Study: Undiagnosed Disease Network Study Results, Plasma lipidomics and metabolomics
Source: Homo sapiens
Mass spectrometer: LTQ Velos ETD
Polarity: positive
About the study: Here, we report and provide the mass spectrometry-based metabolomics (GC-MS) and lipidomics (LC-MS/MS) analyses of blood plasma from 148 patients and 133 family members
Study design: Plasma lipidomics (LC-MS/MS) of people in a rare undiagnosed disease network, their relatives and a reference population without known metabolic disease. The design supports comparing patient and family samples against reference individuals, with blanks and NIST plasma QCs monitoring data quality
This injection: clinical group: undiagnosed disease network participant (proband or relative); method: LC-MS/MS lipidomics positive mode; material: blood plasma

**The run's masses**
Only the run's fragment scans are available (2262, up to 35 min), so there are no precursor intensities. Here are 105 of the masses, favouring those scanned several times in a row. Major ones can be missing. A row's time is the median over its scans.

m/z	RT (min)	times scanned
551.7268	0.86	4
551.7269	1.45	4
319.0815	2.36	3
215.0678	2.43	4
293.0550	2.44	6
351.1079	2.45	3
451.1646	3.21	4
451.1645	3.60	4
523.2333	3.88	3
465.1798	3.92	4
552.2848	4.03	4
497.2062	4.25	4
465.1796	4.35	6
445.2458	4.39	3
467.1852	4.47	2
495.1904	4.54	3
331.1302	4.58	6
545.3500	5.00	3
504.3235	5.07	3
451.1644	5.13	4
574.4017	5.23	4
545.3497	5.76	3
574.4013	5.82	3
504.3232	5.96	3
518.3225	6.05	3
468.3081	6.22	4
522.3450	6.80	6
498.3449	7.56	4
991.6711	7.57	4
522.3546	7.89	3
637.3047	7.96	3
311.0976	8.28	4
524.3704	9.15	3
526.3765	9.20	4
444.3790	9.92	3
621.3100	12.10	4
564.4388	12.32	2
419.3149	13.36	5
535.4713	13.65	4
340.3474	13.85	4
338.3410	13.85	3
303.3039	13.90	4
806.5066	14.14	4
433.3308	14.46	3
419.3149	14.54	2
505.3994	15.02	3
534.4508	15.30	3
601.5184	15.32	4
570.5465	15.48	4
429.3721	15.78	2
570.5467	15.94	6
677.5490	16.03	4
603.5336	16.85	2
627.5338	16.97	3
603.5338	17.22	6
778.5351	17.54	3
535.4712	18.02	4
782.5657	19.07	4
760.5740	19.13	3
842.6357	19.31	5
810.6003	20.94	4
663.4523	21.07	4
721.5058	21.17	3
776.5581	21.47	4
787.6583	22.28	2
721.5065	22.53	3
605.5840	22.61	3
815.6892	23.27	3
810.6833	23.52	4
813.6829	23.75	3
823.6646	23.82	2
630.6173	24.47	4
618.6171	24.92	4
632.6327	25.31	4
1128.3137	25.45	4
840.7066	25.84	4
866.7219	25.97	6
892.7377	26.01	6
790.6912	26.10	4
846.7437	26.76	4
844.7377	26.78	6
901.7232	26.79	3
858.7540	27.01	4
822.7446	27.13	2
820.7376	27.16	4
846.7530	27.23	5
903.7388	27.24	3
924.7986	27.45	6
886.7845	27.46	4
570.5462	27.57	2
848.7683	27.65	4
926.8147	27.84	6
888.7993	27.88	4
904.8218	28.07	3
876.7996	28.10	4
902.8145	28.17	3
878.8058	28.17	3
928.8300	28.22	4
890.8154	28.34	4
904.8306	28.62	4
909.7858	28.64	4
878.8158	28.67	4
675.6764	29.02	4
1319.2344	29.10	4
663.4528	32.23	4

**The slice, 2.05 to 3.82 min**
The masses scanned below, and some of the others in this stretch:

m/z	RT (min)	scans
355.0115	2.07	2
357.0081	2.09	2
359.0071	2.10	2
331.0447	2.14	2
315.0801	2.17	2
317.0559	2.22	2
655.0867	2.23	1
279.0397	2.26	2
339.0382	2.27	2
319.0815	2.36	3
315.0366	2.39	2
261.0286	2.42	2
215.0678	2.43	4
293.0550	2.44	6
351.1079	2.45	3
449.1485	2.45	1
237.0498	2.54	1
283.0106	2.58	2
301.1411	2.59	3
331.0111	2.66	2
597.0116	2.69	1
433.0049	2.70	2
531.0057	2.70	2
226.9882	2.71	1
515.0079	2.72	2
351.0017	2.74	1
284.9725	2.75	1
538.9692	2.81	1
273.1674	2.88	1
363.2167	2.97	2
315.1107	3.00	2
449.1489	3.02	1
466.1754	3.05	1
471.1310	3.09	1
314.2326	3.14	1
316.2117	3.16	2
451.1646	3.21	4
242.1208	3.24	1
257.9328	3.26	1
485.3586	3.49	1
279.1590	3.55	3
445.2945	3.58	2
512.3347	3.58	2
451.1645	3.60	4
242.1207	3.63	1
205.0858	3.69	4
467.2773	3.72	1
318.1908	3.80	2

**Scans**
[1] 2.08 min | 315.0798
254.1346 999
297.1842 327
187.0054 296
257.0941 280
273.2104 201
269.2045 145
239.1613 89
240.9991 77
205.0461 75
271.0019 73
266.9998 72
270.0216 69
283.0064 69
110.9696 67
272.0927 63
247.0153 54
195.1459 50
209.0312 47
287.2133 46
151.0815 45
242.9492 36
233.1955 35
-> Composition C10H16N2NaO8+; not identified further. Another ion of the same compound would help confirm this.

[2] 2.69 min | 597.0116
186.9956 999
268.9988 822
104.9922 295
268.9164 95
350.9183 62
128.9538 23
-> Probably not a sample metabolite as such: salt cluster ion, C14H21O14Na8+. Estimated probability 0.94.

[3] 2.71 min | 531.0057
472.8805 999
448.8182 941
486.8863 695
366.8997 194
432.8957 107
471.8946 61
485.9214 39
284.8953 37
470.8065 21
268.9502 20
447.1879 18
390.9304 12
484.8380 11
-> Reads as inorganic or metal-containing ion. Estimated probability 0.65.

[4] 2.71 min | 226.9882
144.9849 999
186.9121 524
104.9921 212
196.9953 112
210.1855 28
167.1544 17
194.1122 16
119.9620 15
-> Probably not a sample metabolite as such: salt cluster ion, C4H7O5Na4+. A better scan would help confirm this. Estimated probability 0.95.

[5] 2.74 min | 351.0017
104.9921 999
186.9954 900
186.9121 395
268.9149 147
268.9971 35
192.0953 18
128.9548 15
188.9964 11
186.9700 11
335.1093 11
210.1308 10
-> Probably not a sample metabolite as such: salt cluster ion, C8H12O8Na5+. Estimated probability 0.97.

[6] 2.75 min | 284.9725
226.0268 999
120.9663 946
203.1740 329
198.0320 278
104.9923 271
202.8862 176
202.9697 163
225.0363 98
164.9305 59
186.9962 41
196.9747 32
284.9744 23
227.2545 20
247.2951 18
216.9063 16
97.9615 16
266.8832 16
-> Probably not a sample metabolite as such: salt cluster ion, C6H9O6Na3K+. A better scan would help confirm this. Estimated probability 0.94.

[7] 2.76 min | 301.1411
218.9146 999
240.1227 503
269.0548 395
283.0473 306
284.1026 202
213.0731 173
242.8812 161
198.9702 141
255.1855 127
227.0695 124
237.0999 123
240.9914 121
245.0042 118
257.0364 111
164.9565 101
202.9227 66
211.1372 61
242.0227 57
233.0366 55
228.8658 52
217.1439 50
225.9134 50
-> Ion formula probably C16H22NaO4+. A better scan would help confirm this.

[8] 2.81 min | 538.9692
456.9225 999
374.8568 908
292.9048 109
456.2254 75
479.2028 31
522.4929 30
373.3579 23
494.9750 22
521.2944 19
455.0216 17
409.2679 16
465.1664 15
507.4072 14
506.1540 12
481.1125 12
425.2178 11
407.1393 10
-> Reads as inorganic or metal-containing ion. A better scan would help confirm this. Estimated probability 0.71.

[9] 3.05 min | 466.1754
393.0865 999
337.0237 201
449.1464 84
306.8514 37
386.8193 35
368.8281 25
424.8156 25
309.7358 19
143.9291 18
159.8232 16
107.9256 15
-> Formula candidates: C28H24N3O4+, score 0.83. Top candidate: [M+H]+ of C28H23N3O4.

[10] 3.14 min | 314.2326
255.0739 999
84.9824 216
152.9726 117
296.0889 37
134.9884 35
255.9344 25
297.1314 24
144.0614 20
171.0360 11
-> Ion formula probably C17H32NO4+. A better scan would help confirm this. Some main peaks are unassigned, so the spectrum may be mixed.

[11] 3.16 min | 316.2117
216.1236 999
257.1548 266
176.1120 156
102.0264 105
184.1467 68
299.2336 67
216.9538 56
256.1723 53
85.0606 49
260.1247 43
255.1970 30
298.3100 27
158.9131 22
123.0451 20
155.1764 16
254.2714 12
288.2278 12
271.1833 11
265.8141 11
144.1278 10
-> Ion formula probably C16H30NO5+. A better scan would help confirm this. Estimated probability 0.83.
Peaks:
m/z 216.1236 C10H18NO4+ (loss of C6H12O)

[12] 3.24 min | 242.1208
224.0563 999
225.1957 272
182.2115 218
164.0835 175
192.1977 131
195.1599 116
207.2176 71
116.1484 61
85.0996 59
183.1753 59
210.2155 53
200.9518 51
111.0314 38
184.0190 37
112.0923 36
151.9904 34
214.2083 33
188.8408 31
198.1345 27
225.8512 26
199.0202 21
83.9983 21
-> Ion formula probably C12H20NO2S+. A better scan would help confirm this. Some main peaks are unassigned, so the spectrum may be mixed.

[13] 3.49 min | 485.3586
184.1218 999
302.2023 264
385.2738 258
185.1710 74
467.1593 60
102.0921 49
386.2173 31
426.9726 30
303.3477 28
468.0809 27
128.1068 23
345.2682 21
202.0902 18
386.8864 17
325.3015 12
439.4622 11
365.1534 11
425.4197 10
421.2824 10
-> Ion formula probably C26H49N2O6+. A better scan would help confirm this.

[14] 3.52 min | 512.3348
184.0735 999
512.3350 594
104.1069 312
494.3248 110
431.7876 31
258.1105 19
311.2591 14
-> Tentatively the lipid LPC 16:0;O (C24H50NO8P, [M+H]+). Estimated probability 0.99.
Peaks:
m/z 104.1069 C5H14NO+
m/z 184.0735 C5H15NO4P+
m/z 494.3248 C24H49NO7P+ (loss of H2O)
m/z 512.3350 C24H51NO8P+ (precursor)

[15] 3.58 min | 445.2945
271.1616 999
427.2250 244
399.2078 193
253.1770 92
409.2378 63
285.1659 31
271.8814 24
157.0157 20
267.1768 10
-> Composition C27H41O5+; not identified further. A better scan would help confirm this. Some main peaks are unassigned, so the spectrum may be mixed.

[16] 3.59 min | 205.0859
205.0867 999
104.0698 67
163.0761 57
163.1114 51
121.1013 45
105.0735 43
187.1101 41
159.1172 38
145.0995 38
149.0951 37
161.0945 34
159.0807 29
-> Ion formula probably C12H13O3+. A better scan would help confirm this.

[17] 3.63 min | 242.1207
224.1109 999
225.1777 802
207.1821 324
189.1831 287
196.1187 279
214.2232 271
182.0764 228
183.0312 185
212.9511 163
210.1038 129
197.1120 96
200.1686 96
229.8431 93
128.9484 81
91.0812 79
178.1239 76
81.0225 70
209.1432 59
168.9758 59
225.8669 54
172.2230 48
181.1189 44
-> Likely formula C12H19NO2S ([M+H]+, ion C12H20NO2S+). Some main peaks are unassigned, so the spectrum may be mixed.

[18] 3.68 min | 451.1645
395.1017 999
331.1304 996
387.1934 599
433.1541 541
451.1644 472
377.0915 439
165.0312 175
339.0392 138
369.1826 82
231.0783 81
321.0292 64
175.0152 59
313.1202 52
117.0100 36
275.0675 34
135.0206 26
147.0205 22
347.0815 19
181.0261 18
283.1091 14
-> Formula candidates: C19H33O8P2+, score 0.54. Top candidate: [M+H]+ of C19H32O8P2. Assuming C19H33O8P2+: assigned ions: 433.1541 C19H31O7P2+, 395.1017 C15H25O8P2+, 377.0915 C15H23O7P2+, 369.1826 C19H30O5P+, 339.0392 C11H17O8P2+, 321.0292 C11H15O7P2+, 313.1202 C15H22O5P+, 231.0783 C10H16O4P+, 175.0152 C6H8O4P+, 165.0312 C5H10O4P+. Precursor loses H2O to 433.1541, C4H8 to 395.1017.

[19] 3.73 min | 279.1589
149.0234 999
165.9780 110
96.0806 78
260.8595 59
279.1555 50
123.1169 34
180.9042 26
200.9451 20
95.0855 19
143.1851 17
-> Likely formula C16H22O4 ([M+H]+, ion C16H23O4+). Estimated probability 0.85. Class: Benzene and substituted derivatives.
Peaks:
m/z 149.0234 C8H5O3+ (loss of C8H18O)

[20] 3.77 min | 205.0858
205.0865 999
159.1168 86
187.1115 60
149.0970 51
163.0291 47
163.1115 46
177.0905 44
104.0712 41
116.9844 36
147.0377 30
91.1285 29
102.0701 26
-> Composition C12H13O3+; not identified further. A better scan would help confirm this.

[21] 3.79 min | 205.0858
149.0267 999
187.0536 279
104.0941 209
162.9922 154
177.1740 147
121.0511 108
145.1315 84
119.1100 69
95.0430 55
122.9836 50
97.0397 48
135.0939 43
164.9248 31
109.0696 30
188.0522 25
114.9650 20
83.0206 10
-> Composition C12H13O3+; not identified further. A better scan would help confirm this. Some main peaks are unassigned, so the spectrum may be mixed.

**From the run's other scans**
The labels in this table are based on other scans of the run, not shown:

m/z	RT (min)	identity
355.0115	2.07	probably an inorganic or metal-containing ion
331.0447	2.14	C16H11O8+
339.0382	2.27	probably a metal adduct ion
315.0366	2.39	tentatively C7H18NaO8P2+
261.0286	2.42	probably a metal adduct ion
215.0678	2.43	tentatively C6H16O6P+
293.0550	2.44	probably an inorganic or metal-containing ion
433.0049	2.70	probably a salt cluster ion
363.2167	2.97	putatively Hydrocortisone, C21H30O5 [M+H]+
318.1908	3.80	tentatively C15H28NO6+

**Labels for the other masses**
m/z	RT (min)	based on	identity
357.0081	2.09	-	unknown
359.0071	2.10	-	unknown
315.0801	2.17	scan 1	probably C10H16N2NaO8+
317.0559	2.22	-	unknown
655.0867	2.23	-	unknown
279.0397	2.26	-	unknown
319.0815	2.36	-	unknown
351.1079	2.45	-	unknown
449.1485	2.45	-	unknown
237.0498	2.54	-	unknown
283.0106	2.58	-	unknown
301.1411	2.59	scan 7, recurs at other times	tentatively C16H22NaO4+ (perhaps background, or a peak's tail)
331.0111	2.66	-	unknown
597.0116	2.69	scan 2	probably a salt cluster ion
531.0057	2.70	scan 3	probably an inorganic or metal-containing ion
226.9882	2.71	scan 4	probably a salt cluster ion
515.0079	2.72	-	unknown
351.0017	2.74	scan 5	probably a salt cluster ion
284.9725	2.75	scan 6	probably a salt cluster ion
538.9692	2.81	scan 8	probably an inorganic or metal-containing ion
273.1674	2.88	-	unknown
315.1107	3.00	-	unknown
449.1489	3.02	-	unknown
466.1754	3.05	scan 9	unknown
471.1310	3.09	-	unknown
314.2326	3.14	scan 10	tentatively C17H32NO4+ (the spectrum may be mixed)
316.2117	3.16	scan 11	tentatively C16H30NO5+
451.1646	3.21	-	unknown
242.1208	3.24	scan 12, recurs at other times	tentatively C12H20NO2S+ (the spectrum may be mixed) (perhaps background, or a peak's tail)
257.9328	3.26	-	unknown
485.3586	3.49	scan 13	tentatively C26H49N2O6+
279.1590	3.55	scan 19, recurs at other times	probably C16H22O4 [M+H]+ (perhaps background, or a peak's tail)
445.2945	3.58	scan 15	probably C27H41O5+ (the spectrum may be mixed)
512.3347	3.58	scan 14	tentatively LPC 16:0;O, C24H50NO8P [M+H]+
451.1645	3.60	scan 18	unknown
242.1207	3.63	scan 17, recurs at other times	probably C12H19NO2S [M+H]+ (the spectrum may be mixed) (perhaps background, or a peak's tail)
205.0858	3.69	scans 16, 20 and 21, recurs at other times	tentatively C12H13O3+ (perhaps background, or a peak's tail)
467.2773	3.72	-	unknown